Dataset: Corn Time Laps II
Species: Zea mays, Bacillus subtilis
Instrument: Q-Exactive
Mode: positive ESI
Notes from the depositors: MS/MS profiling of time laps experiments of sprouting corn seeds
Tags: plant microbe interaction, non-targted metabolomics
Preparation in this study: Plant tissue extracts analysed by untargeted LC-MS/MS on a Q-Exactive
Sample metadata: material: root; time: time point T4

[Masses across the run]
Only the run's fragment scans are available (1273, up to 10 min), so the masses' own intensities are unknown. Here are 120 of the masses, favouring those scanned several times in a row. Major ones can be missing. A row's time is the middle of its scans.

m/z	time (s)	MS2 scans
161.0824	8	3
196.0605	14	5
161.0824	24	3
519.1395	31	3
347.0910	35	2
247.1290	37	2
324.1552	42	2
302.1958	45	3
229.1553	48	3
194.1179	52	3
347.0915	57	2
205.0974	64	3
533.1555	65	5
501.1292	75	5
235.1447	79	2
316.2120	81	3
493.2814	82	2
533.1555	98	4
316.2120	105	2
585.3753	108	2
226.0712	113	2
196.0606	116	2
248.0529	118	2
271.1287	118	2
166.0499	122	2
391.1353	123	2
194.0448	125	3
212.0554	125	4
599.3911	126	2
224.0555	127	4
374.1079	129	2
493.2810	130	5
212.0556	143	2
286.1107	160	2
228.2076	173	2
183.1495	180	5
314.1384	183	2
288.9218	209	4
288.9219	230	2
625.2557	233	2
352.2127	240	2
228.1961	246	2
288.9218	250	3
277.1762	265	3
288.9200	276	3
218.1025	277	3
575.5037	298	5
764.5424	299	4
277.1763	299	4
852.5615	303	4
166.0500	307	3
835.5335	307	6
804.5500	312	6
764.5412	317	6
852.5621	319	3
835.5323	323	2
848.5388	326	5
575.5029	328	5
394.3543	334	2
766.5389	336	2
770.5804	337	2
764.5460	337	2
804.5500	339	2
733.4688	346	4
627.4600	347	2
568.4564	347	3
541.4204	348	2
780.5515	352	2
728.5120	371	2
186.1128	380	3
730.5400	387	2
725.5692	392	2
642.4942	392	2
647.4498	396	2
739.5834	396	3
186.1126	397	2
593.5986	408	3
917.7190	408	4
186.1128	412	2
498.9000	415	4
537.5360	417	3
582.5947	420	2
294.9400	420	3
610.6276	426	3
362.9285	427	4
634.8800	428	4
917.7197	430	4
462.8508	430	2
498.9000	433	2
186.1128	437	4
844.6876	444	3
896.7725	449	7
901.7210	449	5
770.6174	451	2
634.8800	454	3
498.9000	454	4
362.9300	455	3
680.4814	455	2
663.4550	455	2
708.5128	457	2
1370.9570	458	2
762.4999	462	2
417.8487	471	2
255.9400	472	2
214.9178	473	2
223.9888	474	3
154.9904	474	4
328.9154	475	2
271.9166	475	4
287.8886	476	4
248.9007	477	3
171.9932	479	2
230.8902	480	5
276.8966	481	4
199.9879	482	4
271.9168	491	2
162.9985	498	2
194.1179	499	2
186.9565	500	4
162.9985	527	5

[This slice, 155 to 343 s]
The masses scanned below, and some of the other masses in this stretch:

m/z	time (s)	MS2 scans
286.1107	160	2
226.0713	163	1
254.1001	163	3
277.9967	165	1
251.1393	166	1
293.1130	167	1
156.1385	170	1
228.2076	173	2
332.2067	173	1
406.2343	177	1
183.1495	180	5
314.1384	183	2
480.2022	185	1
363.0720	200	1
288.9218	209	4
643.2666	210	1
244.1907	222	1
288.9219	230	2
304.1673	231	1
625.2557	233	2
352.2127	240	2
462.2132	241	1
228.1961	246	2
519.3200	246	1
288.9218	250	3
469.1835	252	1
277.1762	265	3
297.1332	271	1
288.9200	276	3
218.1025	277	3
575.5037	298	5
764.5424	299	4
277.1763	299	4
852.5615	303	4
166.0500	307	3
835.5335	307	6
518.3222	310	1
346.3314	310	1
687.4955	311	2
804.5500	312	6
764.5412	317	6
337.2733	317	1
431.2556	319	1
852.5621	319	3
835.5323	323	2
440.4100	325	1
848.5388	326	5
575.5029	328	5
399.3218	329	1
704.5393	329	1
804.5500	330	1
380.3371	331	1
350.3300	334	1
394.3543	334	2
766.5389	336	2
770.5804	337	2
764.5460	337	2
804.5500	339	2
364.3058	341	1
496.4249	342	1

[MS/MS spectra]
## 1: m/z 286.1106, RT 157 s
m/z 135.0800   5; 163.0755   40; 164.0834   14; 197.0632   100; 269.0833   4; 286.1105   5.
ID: C13H20NO4S+ fits the precursor's mass; [M+H]+ of C13H19NO4S. Structure not assigned.
Peak assignments: 286.1105 C13H20NO4S+ (precursor); 269.0833 C13H17O4S+ loss of NH3; 197.0632 C10H13O2S+ loss of C3H7NO2; 164.0834 C10H12O2+•; 163.0755 C10H11O2+; 135.0800 C9H11O+

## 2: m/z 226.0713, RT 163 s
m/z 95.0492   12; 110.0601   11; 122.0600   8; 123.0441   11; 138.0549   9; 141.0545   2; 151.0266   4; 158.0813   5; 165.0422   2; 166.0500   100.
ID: [M+H]+ of C10H11NO5; best candidate, uncertain: HDMBOA, COc1ccc2c(c1)OC(O)C(=O)N2OC. Confidence 0.66.
Structure candidates for C10H11NO5 [M+H]+, most likely first: HDMBOA, COc1ccc2c(c1)OC(O)C(=O)N2OC (0.66); 4-hydroxy-2,7-dimethoxy-1,4-benzoxazin-3-one, COc1ccc2c(c1)OC(OC)C(=O)N2O (0.04); COC(=O)C(=O)Nc1cc(OC)ccc1O (in silico) (0.03); something else (0.27)
Peak assignments: 166.0500 C8H8NO3+ loss of C2H4O2; 138.0549 C7H8NO2+ loss of C3H4O3; 123.0441 C7H7O2+; 122.0600 C7H8NO+; 110.0601 C6H8NO+; 95.0492 C6H7O+

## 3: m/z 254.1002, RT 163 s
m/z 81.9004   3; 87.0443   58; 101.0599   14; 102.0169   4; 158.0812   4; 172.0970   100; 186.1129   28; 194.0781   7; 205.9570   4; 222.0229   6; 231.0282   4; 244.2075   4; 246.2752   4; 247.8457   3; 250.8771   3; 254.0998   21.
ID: [M+Na]+ of C10H17NO5; best candidate, uncertain: 2-[acetyl(2-acetyloxyethyl)amino]ethyl acetate, CC(=O)OCCN(CCOC(C)=O)C(C)=O. Confidence 0.63.
Structure candidates for C10H17NO5 [M+Na]+, most likely first: 2-[acetyl(2-acetyloxyethyl)amino]ethyl acetate, CC(=O)OCCN(CCOC(C)=O)C(C)=O (0.63); something else (0.37)
Peak assignments: 254.0998 C10H17NNaO5+ (precursor); 194.0781 C8H13NNaO3+ loss of C2H4O2; 186.1129 C9H16NO3+ loss of CHNaO2; 172.0970 C8H14NO3+ loss of C2H3NaO2; 158.0812 C7H12NO3+ loss of C3H5NaO2; 101.0599 C5H9O2+; 87.0443 C4H7O2+

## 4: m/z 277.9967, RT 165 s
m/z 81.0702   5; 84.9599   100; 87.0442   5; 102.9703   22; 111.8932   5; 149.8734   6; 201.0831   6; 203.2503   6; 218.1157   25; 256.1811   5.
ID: Likely inorganic or metal-containing ion. Confidence 0.80.

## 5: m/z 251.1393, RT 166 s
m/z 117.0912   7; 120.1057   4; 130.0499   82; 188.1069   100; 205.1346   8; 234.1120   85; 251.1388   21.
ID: C13H19N2O3+; most likely C13H18N2O3 as [M+H]+. No structure assigned. Confidence 1.00. Class: Carboxylic acids and derivatives.
Structure candidates for C13H18N2O3 [M+H]+, most likely first: Cc1cccc(C)c1NC(CCC(N)=O)C(=O)O (in silico) (0.15); 5-amino-5-oxo-2-(2-phenylethylamino)pentanoic acid, NC(=O)CCC(NCCc1ccccc1)C(=O)O (0.07); something else (0.78)
Peak assignments: 251.1388 C13H19N2O3+ (precursor); 234.1120 C13H16NO3+ loss of NH3; 205.1346 C12H17N2O+ loss of CH2O2; 188.1069 C12H14NO+ loss of CH5NO2; 130.0499 C5H8NO3+; 117.0912 C6H13O2+

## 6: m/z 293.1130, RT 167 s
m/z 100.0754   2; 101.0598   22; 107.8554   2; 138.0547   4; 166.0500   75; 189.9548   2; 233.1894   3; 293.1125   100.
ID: Ranked ion formulas (unconfirmed): C14H17N2O5+, score 0.79. If right, neutral C14H16N2O5, [M+H]+. If C14H17N2O5+: peaks explained: 166.0500 C8H8NO3+, 138.0547 C7H8NO2+, 101.0598 C5H9O2+. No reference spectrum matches.

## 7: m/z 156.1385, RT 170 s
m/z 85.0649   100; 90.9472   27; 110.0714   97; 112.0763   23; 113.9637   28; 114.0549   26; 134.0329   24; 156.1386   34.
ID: Ion formula C9H18NO+; adduct and structure open.

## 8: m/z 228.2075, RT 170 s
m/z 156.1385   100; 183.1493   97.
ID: Best ion formula, uncertain: C12H26N3O+. Confidence 0.85.
Peak assignments: 183.1493 C10H19N2O+ loss of C2H7N; 156.1385 C9H18NO+ loss of C3H8N2

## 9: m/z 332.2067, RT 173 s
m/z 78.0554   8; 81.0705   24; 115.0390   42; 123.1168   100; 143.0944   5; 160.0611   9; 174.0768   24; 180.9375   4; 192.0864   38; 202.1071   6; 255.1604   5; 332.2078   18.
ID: Best ion formula, uncertain: C16H30NO6+. Confidence 0.68.
Peak assignments: 332.2078 C16H30NO6+ (precursor); 255.1604 C14H23O4+ loss of C2H7NO2; 202.1071 C9H16NO4+; 192.0864 C7H14NO5+; 174.0768 C7H12NO4+; 160.0611 C6H10NO4+; 123.1168 C9H15+; 115.0390 C5H7O3+; 81.0705 C6H9+; 78.0554 C2H8NO2+

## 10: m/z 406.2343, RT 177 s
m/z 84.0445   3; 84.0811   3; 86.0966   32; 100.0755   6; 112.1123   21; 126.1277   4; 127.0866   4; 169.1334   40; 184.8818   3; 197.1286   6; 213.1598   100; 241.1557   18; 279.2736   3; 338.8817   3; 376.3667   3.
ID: C21H32N3O5+; most likely C21H31N3O5 as [M+H]+. No structure assigned. This scan alone may not settle the call. Confidence 0.90.
Peak assignments: 241.1557 C12H21N2O3+; 213.1598 C11H21N2O2+; 197.1286 C10H17N2O2+; 169.1334 C9H17N2O+; 126.1277 C8H16N+; 112.1123 C7H14N+; 100.0755 C5H10NO+; 86.0966 C5H12N+

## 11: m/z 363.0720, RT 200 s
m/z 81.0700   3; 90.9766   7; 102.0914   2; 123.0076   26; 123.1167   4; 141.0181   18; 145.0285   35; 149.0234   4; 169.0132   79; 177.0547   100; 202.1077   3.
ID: Best ion formula, uncertain: C17H15O9+. Confidence 0.81.
Peak assignments: 177.0547 C10H9O3+; 169.0132 C7H5O5+; 145.0285 C9H5O2+; 141.0181 C6H5O4+

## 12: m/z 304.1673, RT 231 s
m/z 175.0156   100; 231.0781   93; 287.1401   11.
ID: C14H27NO4P+; most likely C14H23O4P as [M+NH4]+. No structure assigned. Confidence 0.97.
Structure candidates for C14H23O4P [M+NH4]+, most likely first: dibutyl phenyl phosphate, CCCCOP(=O)(OCCCC)Oc1ccccc1 (0.10); (2,4-ditert-butylphenyl) dihydrogen phosphate, CC(C)(C)c1ccc(OP(=O)(O)O)c(C(C)(C)C)c1 (0.09); (3,5-ditert-butylphenyl) dihydrogen phosphate, CC(C)(C)c1cc(OP(=O)(O)O)cc(C(C)(C)C)c1 (0.05); something else (0.76)
Peak assignments: 287.1401 C14H24O4P+ loss of NH3; 231.0781 C10H16O4P+ loss of C4H11N; 175.0156 C6H8O4P+

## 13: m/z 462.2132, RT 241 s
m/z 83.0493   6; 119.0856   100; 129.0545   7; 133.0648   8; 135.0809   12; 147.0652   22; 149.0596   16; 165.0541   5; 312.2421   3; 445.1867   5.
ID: C24H32NO8+; most likely C24H28O8 as [M+NH4]+. No structure assigned. Confidence 0.96.
Peak assignments: 445.1867 C24H29O8+ loss of NH3; 165.0541 C9H9O3+; 149.0596 C9H9O2+; 147.0652 C6H11O4+; 135.0809 C9H11O+; 133.0648 C9H9O+; 129.0545 C6H9O3+; 119.0856 C9H11+; 83.0493 C5H7O+

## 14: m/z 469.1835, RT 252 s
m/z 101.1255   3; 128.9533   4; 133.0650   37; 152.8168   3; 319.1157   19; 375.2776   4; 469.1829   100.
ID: Ion formula C24H30NaO8+; adduct and structure open. Confidence 0.97.
Peak assignments: 469.1829 C24H30NaO8+ (precursor); 319.1157 C15H20NaO6+; 133.0650 C9H9O+

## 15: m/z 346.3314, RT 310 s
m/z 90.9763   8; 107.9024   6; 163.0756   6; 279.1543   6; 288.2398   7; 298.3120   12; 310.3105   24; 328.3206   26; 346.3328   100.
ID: Ion formula C20H44NO3+; adduct and structure open. Confidence 0.96.
Peak assignments: 346.3328 C20H44NO3+ (precursor); 328.3206 C20H42NO2+ loss of H2O; 310.3105 C20H40NO+ loss of 2 H2O; 298.3120 C19H40NO+ loss of CH4O2

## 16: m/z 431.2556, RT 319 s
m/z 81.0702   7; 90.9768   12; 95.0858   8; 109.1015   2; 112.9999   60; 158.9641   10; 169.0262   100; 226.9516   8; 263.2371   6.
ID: Ion formula C22H40O6P+; adduct and structure open. This ion alone may not settle the call. Confidence 0.94.
Peak assignments: 263.2371 C18H31O+; 169.0262 C4H10O5P+; 112.9999 CH6O4P+; 95.0858 C7H11+; 81.0702 C6H9+

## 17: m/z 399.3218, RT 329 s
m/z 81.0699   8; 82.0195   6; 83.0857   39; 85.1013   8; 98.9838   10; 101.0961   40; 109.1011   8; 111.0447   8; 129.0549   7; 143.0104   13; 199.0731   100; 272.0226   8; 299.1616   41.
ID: Best ion formula, uncertain: C22H43N2O4+. This ion alone may not settle the call.

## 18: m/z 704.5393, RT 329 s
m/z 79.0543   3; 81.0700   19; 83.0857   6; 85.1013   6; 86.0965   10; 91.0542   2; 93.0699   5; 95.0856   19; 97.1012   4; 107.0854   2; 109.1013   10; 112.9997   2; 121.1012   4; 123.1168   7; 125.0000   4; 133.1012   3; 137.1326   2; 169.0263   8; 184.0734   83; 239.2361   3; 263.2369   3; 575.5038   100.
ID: Low-mass fragments fit 123.1168 C9H15+, 109.1013 C8H13+, 95.0856 C7H11+, 86.0965 C5H12N+, 85.1013 C6H13+, 83.0857 C6H11+, 81.0700 C6H9+. Ranked ion formulas (unconfirmed): C42H75NO5P+, score 0.20. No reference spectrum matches.

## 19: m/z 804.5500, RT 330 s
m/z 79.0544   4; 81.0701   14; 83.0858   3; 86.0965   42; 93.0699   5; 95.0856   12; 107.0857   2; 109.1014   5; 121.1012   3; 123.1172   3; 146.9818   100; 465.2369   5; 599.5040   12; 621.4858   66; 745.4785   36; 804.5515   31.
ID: Tentatively the lipid PC 36:4 (C44H80NO8P, [M+Na]+). Confidence 0.60.
Peak assignments: 804.5515 C44H80NNaO8P+ (precursor); 745.4785 C41H71NaO8P+ loss of C3H9N; 465.2369 C23H39NaO6P+; 146.9818 C2H5NaO4P+; 109.1014 C8H13+; 95.0856 C7H11+; 93.0699 C7H9+; 86.0965 C5H12N+; 81.0701 C6H9+

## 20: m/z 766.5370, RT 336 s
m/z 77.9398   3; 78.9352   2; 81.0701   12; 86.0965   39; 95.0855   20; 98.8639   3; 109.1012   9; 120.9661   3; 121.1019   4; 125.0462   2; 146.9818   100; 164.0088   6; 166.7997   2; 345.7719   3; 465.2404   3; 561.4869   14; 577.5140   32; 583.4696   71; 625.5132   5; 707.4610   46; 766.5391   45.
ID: Best ion formula, uncertain: C41H78NNaO8P+.
Peak assignments: 766.5391 C41H78NNaO8P+ (precursor); 707.4610 C38H69NaO8P+ loss of C3H9N; 164.0088 C2H8NNaO4P+; 146.9818 C2H5NaO4P+; 109.1012 C8H13+; 95.0855 C7H11+; 86.0965 C5H12N+; 81.0701 C6H9+

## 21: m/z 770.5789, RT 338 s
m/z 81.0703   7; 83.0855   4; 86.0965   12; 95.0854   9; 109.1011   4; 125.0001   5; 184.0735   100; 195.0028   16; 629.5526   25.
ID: Low-mass fragments fit 95.0854 C7H11+, 86.0965 C5H12N+, 81.0703 C6H9+. No confident formula. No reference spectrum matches.

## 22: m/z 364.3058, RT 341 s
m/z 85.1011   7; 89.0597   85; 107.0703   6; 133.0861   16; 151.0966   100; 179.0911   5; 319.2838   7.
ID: Ion formula C19H42NO5+; adduct and structure open. Confidence 0.99.
Peak assignments: 319.2838 C18H39O4+ loss of CH3NO; 179.0911 C7H15O5+; 151.0966 C6H15O4+; 107.0703 C4H11O3+; 85.1011 C6H13+

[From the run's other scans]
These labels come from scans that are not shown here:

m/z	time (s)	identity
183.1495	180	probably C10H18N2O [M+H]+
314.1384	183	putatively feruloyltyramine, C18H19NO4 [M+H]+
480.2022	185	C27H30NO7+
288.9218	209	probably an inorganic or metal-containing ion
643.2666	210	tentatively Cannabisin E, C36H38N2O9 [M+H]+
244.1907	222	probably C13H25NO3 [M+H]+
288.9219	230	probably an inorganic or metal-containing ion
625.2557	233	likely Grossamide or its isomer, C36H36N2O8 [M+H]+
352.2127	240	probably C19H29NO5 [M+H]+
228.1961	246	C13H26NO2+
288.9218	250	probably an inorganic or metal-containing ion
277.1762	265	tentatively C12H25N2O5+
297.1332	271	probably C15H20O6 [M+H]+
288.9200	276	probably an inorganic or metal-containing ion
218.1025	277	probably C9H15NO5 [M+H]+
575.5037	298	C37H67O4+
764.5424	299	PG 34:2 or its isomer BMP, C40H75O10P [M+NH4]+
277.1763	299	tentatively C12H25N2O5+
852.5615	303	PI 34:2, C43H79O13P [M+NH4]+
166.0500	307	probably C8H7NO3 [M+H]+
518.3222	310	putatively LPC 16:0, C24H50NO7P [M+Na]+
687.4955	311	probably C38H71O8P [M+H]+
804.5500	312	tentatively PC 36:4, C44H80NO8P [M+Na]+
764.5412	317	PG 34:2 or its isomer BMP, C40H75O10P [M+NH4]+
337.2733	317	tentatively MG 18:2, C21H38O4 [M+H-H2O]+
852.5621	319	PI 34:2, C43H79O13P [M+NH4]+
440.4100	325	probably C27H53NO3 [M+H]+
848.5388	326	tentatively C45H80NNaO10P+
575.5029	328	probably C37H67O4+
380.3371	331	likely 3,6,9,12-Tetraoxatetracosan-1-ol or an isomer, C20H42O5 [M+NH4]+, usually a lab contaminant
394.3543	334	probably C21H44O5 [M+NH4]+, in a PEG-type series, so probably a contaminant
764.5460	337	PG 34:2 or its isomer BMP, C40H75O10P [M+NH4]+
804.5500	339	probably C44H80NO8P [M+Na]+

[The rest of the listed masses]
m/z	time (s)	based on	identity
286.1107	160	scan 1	probably C13H19NO4S [M+H]+
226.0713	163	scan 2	tentatively HDMBOA, C10H11NO5 [M+H]+
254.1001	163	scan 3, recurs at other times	tentatively 2-[acetyl(2-acetyloxyethyl)amino]ethyl acetate, C10H17NO5 [M+Na]+, usually a lab contaminant (perhaps background, or a peak's tail)
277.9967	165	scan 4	probably an inorganic or metal-containing ion
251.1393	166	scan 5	probably C13H18N2O3 [M+H]+
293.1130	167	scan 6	no label
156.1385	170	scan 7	probably C9H18NO+
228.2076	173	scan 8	tentatively C12H26N3O+
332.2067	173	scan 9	tentatively C16H30NO6+
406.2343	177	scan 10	probably C21H31N3O5 [M+H]+
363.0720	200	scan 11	tentatively C17H15O9+
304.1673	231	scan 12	probably C14H23O4P [M+NH4]+
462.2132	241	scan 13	probably C24H28O8 [M+NH4]+
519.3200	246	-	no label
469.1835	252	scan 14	C24H30NaO8+
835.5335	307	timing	probably [M+H]+ of the molecule that gives 852.5615 (PI 34:2)
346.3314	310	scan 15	C20H44NO3+
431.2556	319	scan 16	probably C22H40O6P+
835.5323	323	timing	probably [M+H]+ of the molecule that gives 852.5621 (PI 34:2)
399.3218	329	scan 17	tentatively C22H43N2O4+
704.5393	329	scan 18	no label
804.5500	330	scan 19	tentatively PC 36:4, C44H80NO8P [M+Na]+
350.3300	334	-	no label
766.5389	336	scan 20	tentatively C41H78NNaO8P+
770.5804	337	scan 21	no label
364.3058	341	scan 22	C19H42NO5+
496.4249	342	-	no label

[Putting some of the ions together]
- At 303 s, 2 masses probably come from one molecule, PI 34:2 (C43H79O13P): 852.5615 [M+NH4]+ and 835.5335 [M+H]+.
- At 319 s, 2 masses probably come from one molecule, PI 34:2 (C43H79O13P): 852.5621 [M+NH4]+ and 835.5323 [M+H]+.